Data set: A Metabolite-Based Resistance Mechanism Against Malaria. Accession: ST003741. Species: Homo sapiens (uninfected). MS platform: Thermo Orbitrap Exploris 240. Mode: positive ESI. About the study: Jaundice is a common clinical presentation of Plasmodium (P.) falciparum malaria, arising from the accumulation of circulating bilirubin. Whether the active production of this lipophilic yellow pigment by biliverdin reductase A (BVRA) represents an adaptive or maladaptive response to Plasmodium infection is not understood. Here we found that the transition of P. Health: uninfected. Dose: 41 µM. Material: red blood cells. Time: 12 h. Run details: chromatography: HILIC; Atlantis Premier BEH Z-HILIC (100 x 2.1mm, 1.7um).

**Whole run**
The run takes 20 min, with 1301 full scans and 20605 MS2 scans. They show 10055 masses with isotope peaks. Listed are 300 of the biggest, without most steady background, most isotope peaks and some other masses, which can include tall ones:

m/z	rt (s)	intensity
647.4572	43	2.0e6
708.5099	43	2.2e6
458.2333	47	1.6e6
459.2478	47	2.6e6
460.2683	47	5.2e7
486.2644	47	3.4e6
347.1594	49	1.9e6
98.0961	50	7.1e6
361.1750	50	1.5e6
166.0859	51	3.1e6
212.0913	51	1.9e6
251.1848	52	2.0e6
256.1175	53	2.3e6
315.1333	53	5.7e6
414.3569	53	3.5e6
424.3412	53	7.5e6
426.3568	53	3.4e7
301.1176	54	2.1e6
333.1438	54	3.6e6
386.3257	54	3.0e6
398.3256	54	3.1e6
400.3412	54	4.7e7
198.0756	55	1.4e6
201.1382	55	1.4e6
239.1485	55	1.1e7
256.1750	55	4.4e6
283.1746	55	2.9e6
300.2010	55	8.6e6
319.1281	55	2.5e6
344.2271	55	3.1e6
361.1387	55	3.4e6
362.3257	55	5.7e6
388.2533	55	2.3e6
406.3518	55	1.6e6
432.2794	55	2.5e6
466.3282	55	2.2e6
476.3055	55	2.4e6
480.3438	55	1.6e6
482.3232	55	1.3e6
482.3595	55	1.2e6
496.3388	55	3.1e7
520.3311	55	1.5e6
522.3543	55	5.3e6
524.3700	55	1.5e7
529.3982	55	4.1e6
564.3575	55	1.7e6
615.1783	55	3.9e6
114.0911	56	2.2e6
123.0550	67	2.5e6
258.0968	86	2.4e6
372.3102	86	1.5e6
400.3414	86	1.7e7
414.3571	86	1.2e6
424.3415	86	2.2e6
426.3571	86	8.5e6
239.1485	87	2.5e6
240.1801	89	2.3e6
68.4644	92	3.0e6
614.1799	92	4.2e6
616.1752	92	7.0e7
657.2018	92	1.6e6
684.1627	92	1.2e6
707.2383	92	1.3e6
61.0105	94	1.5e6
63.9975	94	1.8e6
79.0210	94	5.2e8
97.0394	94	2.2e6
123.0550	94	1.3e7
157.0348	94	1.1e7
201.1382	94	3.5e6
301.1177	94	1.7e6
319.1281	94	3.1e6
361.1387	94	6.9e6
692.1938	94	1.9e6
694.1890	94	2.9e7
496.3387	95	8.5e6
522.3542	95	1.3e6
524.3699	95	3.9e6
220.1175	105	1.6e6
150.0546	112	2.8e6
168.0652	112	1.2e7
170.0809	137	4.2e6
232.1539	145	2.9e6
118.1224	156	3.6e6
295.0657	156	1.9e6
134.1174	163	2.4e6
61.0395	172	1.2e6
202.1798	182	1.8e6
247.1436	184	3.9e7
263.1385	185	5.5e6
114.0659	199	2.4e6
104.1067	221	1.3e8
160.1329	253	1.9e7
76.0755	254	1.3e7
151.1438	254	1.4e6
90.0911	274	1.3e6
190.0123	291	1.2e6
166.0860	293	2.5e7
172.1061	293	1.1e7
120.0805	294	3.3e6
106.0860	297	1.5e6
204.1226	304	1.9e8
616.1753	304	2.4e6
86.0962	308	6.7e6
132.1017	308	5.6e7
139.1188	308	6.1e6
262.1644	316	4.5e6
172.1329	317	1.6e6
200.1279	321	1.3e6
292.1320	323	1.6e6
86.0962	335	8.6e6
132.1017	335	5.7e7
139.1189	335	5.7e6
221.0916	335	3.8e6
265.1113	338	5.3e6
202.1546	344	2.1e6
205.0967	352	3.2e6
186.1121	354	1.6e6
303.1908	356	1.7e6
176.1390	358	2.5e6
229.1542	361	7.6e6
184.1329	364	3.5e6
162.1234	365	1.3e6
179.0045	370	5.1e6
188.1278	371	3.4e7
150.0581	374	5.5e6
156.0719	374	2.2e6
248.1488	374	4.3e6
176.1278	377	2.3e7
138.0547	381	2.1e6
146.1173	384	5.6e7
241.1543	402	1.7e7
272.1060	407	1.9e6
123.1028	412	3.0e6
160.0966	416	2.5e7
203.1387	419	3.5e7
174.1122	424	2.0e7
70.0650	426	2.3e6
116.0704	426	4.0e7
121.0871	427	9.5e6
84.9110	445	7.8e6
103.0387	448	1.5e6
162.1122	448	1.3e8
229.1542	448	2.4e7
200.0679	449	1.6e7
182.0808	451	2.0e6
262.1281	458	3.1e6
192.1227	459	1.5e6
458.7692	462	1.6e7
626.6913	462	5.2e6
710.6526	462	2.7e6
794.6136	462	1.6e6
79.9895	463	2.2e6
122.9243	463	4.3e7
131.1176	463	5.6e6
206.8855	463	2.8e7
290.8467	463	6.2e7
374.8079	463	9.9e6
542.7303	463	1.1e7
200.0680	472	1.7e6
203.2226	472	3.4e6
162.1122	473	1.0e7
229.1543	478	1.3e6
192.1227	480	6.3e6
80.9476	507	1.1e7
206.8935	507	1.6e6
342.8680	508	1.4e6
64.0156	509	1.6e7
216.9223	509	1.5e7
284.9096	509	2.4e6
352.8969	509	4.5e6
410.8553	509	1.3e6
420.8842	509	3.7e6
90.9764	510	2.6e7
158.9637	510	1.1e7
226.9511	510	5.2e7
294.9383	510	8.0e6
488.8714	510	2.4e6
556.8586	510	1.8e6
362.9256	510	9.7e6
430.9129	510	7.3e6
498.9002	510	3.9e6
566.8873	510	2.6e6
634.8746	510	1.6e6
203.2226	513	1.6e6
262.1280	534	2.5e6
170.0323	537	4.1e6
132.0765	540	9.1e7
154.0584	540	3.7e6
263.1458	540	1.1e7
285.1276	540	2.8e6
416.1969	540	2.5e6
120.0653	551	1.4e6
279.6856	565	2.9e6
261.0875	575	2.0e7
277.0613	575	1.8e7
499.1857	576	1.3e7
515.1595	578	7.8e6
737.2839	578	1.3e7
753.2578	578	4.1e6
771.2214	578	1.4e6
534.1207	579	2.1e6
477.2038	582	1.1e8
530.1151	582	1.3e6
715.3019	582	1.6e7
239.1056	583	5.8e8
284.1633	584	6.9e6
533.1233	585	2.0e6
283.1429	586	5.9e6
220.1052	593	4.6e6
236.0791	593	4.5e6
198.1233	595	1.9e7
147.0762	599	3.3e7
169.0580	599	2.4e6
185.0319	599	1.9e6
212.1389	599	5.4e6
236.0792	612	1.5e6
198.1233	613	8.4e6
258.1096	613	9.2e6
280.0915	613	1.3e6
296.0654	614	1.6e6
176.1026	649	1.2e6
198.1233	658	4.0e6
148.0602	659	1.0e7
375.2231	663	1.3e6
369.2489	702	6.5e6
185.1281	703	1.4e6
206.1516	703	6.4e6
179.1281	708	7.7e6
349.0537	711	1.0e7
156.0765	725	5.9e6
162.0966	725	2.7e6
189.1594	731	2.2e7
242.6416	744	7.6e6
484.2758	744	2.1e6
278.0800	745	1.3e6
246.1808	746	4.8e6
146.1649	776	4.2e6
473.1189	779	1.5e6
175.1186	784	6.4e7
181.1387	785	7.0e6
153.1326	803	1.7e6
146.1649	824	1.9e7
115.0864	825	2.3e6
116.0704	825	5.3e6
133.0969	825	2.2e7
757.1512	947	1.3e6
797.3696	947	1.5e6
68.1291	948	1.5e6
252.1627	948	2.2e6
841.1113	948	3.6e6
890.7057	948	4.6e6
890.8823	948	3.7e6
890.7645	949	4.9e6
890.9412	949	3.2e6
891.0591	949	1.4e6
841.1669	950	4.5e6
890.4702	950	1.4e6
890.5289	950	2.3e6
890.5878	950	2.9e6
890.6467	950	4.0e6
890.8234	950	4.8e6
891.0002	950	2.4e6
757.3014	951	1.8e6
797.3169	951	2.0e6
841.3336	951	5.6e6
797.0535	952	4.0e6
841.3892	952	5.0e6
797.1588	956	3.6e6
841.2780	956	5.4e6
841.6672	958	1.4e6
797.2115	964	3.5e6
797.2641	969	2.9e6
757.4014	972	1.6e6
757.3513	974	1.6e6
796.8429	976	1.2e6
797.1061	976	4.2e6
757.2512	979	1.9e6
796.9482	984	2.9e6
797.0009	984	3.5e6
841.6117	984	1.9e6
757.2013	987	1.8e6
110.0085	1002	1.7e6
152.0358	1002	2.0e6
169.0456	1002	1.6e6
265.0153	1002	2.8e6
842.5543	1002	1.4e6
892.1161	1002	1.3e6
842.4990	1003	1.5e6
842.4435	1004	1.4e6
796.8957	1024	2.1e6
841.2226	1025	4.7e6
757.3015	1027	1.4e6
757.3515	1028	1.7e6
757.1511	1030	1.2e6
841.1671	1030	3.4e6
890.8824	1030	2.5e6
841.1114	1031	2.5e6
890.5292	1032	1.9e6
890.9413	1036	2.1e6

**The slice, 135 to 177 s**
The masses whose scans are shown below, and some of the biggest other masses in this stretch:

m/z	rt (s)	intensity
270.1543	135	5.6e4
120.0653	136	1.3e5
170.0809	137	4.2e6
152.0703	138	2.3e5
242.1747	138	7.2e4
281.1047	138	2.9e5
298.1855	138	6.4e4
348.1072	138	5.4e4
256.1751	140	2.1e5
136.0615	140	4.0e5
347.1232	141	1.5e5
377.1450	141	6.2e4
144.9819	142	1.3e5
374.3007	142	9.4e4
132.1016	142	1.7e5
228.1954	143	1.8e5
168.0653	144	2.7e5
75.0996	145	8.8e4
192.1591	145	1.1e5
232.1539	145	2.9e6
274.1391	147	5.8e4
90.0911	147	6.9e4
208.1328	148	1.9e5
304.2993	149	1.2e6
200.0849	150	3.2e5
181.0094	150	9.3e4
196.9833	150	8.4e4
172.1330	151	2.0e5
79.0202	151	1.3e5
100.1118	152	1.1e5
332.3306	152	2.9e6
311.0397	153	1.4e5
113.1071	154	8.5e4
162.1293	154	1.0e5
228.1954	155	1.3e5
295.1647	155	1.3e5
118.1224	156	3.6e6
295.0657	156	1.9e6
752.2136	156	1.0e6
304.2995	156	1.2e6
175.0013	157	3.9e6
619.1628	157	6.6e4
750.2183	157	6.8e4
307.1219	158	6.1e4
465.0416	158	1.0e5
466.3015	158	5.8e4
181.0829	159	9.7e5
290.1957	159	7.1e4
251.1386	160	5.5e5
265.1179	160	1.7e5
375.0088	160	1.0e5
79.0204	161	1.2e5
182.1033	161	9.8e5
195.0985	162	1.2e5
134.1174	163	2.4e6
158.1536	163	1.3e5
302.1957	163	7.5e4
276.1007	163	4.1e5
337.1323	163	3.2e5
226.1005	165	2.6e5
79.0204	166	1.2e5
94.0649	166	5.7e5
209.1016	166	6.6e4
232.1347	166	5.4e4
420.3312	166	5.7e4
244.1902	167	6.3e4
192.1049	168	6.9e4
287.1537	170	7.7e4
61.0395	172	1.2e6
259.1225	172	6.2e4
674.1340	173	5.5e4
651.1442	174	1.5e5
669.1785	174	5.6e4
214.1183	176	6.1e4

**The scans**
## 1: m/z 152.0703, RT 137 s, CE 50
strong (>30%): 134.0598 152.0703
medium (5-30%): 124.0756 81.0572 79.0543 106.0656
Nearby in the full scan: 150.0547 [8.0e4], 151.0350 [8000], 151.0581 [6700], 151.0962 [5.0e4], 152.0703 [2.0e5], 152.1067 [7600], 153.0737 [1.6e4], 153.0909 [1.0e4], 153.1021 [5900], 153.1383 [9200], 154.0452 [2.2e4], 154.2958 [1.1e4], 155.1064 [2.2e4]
The ion is C8H10NO2+. (p = 1.00).
Peaks: 79.0543 C6H7+; 106.0656 C7H8N+; 124.0756 C7H10NO+; 134.0598 C8H8NO+; 152.0703 C8H10NO2+ precursor

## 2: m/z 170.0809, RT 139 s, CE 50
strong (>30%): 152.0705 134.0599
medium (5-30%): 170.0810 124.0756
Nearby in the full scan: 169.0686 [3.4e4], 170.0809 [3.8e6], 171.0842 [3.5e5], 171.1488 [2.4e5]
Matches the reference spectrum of pyridoxine. Formula C8H11NO3, ion [M+H]+, structure c1(CO)cnc(C)c(O)c1CO. (Organoheterocyclic compounds > Pyridines and derivatives).
Peaks: 124.0756 C7H10NO+; 134.0599 C8H8NO+; 152.0705 C8H10NO2+; 170.0810 C8H12NO3+ precursor

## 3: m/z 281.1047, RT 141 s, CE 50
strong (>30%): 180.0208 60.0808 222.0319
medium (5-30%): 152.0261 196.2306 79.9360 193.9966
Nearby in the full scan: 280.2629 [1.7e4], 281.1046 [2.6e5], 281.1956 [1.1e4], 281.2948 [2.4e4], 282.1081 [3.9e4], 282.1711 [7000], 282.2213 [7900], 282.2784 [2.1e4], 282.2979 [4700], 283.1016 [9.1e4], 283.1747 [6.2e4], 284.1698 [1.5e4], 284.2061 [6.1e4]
The ion is C14H18ClN2O2+. (p = 1.00).
Peaks: 60.0808 C3H10N+; 152.0261 C8H7ClN+; 180.0208 C9H7ClNO+; 222.0319 C11H9ClNO2+

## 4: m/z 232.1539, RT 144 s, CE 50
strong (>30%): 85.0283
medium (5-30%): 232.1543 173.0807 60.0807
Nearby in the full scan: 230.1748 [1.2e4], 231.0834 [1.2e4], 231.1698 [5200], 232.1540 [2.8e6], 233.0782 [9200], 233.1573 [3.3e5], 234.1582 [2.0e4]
acylcarnitine; CAR 4:0; C11H21NO4; [M+H]+. The spectrum gives chain length, not branching or attachment site.
Peaks: 60.0807 C3H10N+; 85.0283 C4H5O2+; 173.0807 C8H13O4+; 232.1543 C11H22NO4+ precursor

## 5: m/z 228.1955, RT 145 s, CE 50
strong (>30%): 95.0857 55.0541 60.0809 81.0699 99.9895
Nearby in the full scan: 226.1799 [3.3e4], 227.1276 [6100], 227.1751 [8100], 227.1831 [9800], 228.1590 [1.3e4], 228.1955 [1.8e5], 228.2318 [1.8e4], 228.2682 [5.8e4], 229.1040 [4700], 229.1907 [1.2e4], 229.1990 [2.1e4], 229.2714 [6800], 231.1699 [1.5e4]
The ion is C13H26NO2+. (p = 1.00).
Peaks: 55.0541 C4H7+; 81.0699 C6H9+; 95.0857 C7H11+

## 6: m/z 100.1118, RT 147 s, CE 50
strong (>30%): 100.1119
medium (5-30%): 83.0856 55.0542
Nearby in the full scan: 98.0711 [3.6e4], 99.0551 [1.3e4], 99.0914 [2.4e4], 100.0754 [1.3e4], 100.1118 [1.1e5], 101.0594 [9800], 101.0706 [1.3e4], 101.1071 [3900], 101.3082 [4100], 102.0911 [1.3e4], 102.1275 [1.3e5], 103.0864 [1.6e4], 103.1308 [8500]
The ion is C6H14N+. (p = 1.00).
Peaks: 55.0542 C4H7+; 83.0856 C6H11+; 100.1119 C6H14N+ precursor

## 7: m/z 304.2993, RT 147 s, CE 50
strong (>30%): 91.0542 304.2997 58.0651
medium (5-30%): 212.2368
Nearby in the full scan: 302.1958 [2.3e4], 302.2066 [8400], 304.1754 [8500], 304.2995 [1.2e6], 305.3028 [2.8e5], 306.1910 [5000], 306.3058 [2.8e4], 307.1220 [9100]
[M]+ of C21H38N: Benzododecinium, CCCCCCCCCCCC[N+](C)(C)Cc1ccccc1, or an isomer much like it. (p = 0.97). Likely class: Benzene and substituted derivatives.
Peaks: 58.0651 C3H8N+; 91.0542 C7H7+; 212.2368 C14H30N+; 304.2997 C21H38N+ precursor

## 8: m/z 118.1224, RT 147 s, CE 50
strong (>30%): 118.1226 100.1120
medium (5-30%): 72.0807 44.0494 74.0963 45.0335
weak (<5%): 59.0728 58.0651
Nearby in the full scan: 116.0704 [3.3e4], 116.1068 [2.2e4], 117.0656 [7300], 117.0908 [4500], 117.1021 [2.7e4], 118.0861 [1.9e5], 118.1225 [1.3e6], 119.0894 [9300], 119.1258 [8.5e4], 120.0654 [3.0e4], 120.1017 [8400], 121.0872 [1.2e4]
[M+H]+, C6H15NO, CCN(CC)CCO, N,N-Diethylethanolamine [level 2]. Class: Organic nitrogen compounds > Organonitrogen compounds.
Peaks: 44.0494 C2H6N+; 45.0335 C2H5O+; 72.0807 C4H10N+; 74.0963 C4H12N+; 100.1120 C6H14N+; 118.1226 C6H16NO+ precursor

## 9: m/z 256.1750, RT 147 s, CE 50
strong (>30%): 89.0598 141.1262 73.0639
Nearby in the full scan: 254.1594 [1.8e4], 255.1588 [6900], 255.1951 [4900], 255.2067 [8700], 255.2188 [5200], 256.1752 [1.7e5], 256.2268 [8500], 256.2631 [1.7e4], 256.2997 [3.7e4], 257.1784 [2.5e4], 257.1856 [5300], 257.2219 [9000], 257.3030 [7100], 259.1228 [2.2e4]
The ion is C10H26NO6+. Another ion of the same compound would help confirm this. (p = 0.96).
Peaks: 73.0639 C4H9O+; 89.0598 C4H9O2+

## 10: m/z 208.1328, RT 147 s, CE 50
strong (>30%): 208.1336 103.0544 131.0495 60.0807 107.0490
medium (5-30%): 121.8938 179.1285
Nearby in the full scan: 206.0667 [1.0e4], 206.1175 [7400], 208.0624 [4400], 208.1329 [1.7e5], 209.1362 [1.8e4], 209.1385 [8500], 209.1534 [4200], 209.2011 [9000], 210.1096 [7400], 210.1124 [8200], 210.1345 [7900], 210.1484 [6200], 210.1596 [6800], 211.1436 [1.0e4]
The ion is C12H18NO2+. (p = 1.00).
Peaks: 60.0807 C3H10N+; 103.0544 C8H7+; 107.0490 C7H7O+; 131.0495 C9H7O+; 208.1336 C12H18NO2+ precursor

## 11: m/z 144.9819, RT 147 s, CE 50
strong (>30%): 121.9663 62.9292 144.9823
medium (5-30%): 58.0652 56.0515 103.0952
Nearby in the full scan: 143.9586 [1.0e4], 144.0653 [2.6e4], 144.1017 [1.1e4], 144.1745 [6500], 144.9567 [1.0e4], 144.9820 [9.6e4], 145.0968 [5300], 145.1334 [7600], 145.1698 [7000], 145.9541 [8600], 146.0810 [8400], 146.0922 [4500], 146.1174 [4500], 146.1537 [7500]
Reads as inorganic or metal-containing ion. (p = 0.65)

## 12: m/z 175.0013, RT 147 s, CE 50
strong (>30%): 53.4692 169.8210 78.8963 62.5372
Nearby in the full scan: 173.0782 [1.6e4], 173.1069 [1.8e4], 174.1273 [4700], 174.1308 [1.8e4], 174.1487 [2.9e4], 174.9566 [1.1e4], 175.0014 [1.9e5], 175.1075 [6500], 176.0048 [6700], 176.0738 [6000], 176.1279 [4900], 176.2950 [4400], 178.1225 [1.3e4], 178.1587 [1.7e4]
The ion is C5H4KN4O+. Another ion of the same compound would help confirm this. Some main peaks are unassigned, so the spectrum may be mixed.

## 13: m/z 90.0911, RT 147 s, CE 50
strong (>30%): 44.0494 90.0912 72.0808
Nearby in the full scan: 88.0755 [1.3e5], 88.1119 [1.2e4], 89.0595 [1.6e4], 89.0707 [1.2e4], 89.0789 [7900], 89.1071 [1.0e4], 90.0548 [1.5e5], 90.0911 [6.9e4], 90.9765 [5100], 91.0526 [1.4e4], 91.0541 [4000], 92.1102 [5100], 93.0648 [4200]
Likely formula C4H11NO ([M+H]+, ion C4H12NO+). (p = 0.99). Likely class: Organonitrogen compounds.
Peaks: 44.0494 C2H6N+; 72.0808 C4H10N+; 90.0912 C4H12NO+ precursor
Structure candidates for C4H11NO [M+H]+, most likely first: 27% 2-(ethylamino)ethanol, CCNCCO; 25% Dimethylethanolamine, CN(C)CCO; 5% 3-(methylamino)propan-1-ol, CNCCCO; 43% not listed

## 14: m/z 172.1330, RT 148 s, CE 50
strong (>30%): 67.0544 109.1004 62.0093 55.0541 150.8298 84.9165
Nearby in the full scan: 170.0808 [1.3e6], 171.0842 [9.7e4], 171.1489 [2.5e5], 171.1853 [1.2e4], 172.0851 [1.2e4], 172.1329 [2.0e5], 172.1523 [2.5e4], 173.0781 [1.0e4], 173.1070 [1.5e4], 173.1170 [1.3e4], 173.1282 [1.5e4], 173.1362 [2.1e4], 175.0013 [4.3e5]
The ion is C9H18NO2+. (p = 1.00).
Peaks: 55.0541 C4H7+; 67.0544 C5H7+; 109.1004 C8H13+

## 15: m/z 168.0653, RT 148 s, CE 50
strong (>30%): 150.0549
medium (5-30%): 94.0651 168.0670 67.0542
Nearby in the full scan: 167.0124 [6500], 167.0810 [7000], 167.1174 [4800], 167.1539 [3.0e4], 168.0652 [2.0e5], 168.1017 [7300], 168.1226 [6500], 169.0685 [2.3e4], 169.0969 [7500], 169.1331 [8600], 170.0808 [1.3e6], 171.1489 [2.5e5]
Likely formula C8H9NO3 ([M+H]+, ion C8H10NO3+). (p = 1.00).
Peaks: 67.0542 C5H7+; 94.0651 C6H8N+; 150.0549 C8H8NO2+; 168.0670 C8H10NO3+ precursor
Structure candidates for C8H9NO3 [M+H]+, most likely first: 15% Pyridoxal, Cc1ncc(CO)c(C=O)c1O; 13% 4,6-dimethyl-2-oxo-1H-pyridine-3-carboxylic acid, Cc1cc(C)c(C(=O)O)c(=O)[nH]1; 72% not listed

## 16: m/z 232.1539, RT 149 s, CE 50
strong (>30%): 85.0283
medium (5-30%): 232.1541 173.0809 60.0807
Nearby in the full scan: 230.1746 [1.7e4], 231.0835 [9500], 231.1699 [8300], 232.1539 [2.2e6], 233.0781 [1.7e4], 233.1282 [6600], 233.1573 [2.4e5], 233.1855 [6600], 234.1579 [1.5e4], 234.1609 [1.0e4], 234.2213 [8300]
Fragments are those of a acylcarnitine. Mass fits CAR 4:0, C11H21NO4, as [M+H]+. Branching and the place of the chain on the backbone are not determined.
Peaks: 60.0807 C3H10N+; 85.0283 C4H5O2+; 173.0809 C8H13O4+; 232.1541 C11H22NO4+ precursor

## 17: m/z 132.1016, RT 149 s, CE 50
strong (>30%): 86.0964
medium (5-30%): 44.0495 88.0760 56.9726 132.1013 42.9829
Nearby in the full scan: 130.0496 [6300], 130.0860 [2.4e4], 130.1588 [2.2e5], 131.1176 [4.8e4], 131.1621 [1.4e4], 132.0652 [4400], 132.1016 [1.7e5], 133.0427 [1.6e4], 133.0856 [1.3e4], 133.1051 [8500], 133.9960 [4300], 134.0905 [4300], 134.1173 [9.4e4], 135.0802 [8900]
Likely formula C6H13NO2 ([M+H]+, ion C6H14NO2+). (p = 0.91). Likely class: Carboxylic acids and derivatives.
Peaks: 44.0495 C2H6N+; 86.0964 C5H12N+; 88.0760 C4H10NO+; 132.1013 C6H14NO2+ precursor
Structure candidates for C6H13NO2 [M+H]+, most likely first: 34% Leucine, CC(C)CC(N)C(=O)O; 66% not listed

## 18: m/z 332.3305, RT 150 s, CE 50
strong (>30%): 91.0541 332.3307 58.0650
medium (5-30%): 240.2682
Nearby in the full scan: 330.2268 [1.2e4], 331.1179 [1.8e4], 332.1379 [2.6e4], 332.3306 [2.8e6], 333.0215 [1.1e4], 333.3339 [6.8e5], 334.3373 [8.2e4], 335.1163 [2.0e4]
[M]+ of C23H42N: Benzyl-dimethyl-tetradecylammonium, CCCCCCCCCCCCCC[N+](C)(C)Cc1ccccc1, or an isomer much like it. (p = 0.97). Likely class: Benzene and substituted derivatives.
Peaks: 58.0650 C3H8N+; 91.0541 C7H7+; 240.2682 C16H34N+; 332.3307 C23H42N+ precursor

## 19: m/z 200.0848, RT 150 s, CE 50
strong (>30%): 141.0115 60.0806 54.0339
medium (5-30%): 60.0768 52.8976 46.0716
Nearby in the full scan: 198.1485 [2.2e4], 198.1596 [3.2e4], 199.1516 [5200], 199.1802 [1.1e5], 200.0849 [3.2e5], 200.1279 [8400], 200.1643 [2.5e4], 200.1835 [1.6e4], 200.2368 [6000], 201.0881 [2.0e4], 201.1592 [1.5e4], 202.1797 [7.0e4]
Tentative composition C8H14N3OS+. (p = 0.73).
Peaks: 54.0339 C3H4N+; 60.0806 C3H10N+; 141.0115 C5H5N2OS+

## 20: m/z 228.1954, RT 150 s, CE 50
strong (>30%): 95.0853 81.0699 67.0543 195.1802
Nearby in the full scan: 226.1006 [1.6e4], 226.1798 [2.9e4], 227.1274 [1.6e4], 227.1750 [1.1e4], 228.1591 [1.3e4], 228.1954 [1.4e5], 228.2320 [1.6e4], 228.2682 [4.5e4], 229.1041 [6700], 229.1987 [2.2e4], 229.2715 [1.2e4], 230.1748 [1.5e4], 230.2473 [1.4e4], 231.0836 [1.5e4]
The ion is C13H26NO2+. (p = 1.00).
Peaks: 67.0543 C5H7+; 81.0699 C6H9+; 95.0853 C7H11+

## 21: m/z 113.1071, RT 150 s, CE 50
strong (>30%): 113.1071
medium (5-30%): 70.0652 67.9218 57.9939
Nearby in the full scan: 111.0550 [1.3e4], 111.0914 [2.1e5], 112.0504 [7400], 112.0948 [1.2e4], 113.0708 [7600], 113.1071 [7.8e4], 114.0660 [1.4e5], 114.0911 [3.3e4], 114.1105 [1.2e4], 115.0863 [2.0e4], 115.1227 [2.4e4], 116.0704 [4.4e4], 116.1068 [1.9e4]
The ion is C6H13N2+. (p = 0.99).
Peaks: 70.0652 C4H8N+; 113.1071 C6H13N2+ precursor

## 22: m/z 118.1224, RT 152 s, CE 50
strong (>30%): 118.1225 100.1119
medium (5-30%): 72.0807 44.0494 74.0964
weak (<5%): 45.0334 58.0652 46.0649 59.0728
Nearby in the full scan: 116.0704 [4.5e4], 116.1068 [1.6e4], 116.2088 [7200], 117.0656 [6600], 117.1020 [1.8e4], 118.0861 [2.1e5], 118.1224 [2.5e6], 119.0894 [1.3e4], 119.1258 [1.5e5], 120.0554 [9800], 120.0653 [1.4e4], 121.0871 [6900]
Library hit: N,N-Diethylethanolamine; C6H15NO; [M+H]+; CCN(CC)CCO. (Organic nitrogen compounds / Organonitrogen compounds).
Peaks: 44.0494 C2H6N+; 45.0334 C2H5O+; 72.0807 C4H10N+; 74.0964 C4H12N+; 100.1119 C6H14N+; 118.1225 C6H16NO+ precursor

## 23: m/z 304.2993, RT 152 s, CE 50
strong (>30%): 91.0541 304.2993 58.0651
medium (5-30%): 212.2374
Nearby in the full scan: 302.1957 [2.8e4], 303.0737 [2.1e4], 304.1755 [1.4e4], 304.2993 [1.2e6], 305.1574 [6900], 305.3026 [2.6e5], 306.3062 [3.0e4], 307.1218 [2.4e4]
[M]+ of C21H38N: Benzododecinium, CCCCCCCCCCCC[N+](C)(C)Cc1ccccc1, or an isomer much like it. (p = 0.97). Likely class: Benzene and substituted derivatives.
Peaks: 58.0651 C3H8N+; 91.0541 C7H7+; 212.2374 C14H30N+; 304.2993 C21H38N+ precursor

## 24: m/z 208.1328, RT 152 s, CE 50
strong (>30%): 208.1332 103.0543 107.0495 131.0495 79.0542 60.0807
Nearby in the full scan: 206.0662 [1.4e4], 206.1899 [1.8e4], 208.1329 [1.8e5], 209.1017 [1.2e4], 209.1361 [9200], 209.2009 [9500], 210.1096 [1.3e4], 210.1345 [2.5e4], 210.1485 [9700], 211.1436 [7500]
The ion is C12H18NO2+. (p = 1.00).
Peaks: 60.0807 C3H10N+; 79.0542 C6H7+; 103.0543 C8H7+; 107.0495 C7H7O+; 131.0495 C9H7O+; 208.1332 C12H18NO2+ precursor

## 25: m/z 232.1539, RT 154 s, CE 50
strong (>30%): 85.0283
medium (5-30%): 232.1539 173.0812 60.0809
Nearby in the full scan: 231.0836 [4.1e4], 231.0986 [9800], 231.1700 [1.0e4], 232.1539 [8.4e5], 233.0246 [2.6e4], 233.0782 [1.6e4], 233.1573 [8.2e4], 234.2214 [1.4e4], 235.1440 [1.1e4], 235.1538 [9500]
The ion is C11H22NO4+. (p = 1.00).
Peaks: 60.0809 C3H10N+; 85.0283 C4H5O2+; 173.0812 C8H13O4+; 232.1539 C11H22NO4+ precursor

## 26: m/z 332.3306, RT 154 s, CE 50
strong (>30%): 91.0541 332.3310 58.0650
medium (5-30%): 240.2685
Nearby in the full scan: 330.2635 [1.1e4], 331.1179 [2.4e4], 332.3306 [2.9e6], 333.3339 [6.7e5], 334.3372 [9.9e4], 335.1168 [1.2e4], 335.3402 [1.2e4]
[M]+ of C23H42N: Benzyl-dimethyl-tetradecylammonium, CCCCCCCCCCCCCC[N+](C)(C)Cc1ccccc1, or an isomer much like it. (p = 0.97). Likely class: Benzene and substituted derivatives.
Peaks: 58.0650 C3H8N+; 91.0541 C7H7+; 240.2685 C16H34N+; 332.3310 C23H42N+ precursor

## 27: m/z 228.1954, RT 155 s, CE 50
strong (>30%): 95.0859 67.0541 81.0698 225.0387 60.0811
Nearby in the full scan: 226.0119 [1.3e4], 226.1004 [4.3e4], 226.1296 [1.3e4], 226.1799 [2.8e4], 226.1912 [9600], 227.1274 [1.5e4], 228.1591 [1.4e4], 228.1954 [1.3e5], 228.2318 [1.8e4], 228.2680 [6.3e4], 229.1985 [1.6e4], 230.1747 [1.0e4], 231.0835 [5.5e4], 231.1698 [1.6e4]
The ion is C13H26NO2+. (p = 1.00).
Peaks: 60.0811 C3H10N+; 67.0541 C5H7+; 81.0698 C6H9+; 95.0859 C7H11+

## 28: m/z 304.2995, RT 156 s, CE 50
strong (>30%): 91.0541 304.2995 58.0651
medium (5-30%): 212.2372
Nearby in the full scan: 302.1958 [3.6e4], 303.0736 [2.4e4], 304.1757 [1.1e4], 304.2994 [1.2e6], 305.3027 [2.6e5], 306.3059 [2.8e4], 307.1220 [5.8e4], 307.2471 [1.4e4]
[M]+ of C21H38N: Benzododecinium, CCCCCCCCCCCC[N+](C)(C)Cc1ccccc1, or an isomer much like it. (p = 0.97). Likely class: Benzene and substituted derivatives.
Peaks: 58.0651 C3H8N+; 91.0541 C7H7+; 212.2372 C14H30N+; 304.2995 C21H38N+ precursor

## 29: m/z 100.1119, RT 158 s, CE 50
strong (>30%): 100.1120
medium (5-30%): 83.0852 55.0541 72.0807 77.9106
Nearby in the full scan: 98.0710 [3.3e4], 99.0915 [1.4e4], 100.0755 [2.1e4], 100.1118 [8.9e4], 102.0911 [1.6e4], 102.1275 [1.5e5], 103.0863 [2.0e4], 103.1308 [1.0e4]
Likely formula C6H13N ([M+H]+, ion C6H14N+). (p = 0.95). Likely class: Organonitrogen compounds.
Peaks: 55.0541 C4H7+; 72.0807 C4H10N+; 83.0852 C6H11+; 100.1120 C6H14N+ precursor
Structure candidates for C6H13N [M+H]+, most likely first: 37% Cyclohexylamine, NC1CCCCC1; 9% 1,2-dimethylcyclobutan-1-amine, CC1CCC1(C)N; 3% CC1CCCCN1; 51% not listed

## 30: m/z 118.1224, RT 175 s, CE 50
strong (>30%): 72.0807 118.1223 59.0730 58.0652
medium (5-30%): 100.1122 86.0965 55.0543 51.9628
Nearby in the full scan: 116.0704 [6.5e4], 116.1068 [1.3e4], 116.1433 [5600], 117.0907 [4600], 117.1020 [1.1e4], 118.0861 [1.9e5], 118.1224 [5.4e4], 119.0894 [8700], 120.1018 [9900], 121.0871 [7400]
The ion is C6H16NO+. (p = 1.00). Likely class: Organonitrogen compounds.
Peaks: 55.0543 C4H7+; 58.0652 C3H8N+; 72.0807 C4H10N+; 86.0965 C5H12N+; 100.1122 C6H14N+; 118.1223 C6H16NO+ precursor
Structure candidates for C6H16NO [M]+, most likely first: 10% 2-methylcholine, CC(O)C[N+](C)(C)C; 90% not listed

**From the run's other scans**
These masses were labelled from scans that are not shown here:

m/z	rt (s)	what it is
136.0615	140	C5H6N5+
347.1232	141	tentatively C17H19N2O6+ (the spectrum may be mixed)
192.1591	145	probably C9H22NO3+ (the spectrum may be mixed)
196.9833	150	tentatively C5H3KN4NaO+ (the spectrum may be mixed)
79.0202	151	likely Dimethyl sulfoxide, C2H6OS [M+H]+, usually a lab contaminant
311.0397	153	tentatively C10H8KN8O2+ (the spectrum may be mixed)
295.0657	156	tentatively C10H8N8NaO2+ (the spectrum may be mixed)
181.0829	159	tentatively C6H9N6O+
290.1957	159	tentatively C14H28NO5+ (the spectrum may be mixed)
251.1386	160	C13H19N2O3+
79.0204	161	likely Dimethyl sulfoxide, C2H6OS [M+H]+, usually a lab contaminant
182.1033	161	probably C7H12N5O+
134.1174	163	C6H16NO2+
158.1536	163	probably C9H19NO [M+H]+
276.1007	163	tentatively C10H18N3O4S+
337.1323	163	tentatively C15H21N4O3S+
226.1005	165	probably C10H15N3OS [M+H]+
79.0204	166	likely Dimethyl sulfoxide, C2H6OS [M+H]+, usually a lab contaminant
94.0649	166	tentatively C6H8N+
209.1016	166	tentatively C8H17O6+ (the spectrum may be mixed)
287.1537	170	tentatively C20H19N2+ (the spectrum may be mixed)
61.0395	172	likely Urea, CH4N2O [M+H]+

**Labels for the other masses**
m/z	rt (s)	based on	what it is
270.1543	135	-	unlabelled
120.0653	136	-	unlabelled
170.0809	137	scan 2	putatively pyridoxine, C8H11NO3 [M+H]+
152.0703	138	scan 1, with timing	probably [M+H-H2O]+ of the molecule that gives 170.0809 (putatively pyridoxine)
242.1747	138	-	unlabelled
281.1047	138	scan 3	C14H18ClN2O2+
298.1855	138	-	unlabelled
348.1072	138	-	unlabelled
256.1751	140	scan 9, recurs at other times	probably C10H26NO6+ (perhaps background, or a peak's tail)
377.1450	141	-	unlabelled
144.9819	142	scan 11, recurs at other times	probably an inorganic or metal-containing ion (perhaps background, or a peak's tail)
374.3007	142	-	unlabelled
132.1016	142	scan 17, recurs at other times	probably C6H13NO2 [M+H]+ (perhaps background, or a peak's tail)
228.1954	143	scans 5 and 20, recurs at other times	C13H26NO2+ (perhaps background, or a peak's tail)
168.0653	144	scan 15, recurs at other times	probably C8H9NO3 [M+H]+ (perhaps background, or a peak's tail)
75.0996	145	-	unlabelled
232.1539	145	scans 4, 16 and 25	CAR 4:0, C11H21NO4 [M+H]+
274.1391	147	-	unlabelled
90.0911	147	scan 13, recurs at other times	probably C4H11NO [M+H]+ (perhaps background, or a peak's tail)
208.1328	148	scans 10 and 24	C12H18NO2+
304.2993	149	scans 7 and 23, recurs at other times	Benzododecinium or an isomer, C21H38N [M]+, usually a lab contaminant (perhaps background, or a peak's tail)
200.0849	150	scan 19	tentatively C8H14N3OS+
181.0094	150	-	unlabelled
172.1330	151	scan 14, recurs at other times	C9H18NO2+ (perhaps background, or a peak's tail)
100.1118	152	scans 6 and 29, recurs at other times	probably C6H13N [M+H]+ (perhaps background, or a peak's tail)
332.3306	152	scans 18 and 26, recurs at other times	Benzyl-dimethyl-tetradecylammonium or an isomer, C23H42N [M]+, usually a lab contaminant (perhaps background, or a peak's tail)
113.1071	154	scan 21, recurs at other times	C6H13N2+ (perhaps background, or a peak's tail)
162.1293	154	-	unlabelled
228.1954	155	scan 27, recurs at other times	C13H26NO2+ (perhaps background, or a peak's tail)
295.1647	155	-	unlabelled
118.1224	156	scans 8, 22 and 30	putatively N,N-Diethylethanolamine, C6H15NO [M+H]+, usually a lab contaminant
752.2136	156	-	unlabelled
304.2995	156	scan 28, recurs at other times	Benzododecinium or an isomer, C21H38N [M]+, usually a lab contaminant (perhaps background, or a peak's tail)
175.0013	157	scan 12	probably C5H4KN4O+ (the spectrum may be mixed)
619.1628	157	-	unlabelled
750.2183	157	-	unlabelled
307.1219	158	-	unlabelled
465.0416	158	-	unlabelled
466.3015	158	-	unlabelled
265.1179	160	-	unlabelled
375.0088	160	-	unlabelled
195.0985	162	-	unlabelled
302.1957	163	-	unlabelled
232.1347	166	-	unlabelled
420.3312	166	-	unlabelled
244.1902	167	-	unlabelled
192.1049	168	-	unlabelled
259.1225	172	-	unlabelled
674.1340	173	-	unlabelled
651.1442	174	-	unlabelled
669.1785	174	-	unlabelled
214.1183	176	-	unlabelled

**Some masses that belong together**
- At 137 s, 2 masses probably come from one molecule, putatively pyridoxine (C8H11NO3): 170.0809 [M+H]+ and 152.0703 [M+H-H2O]+.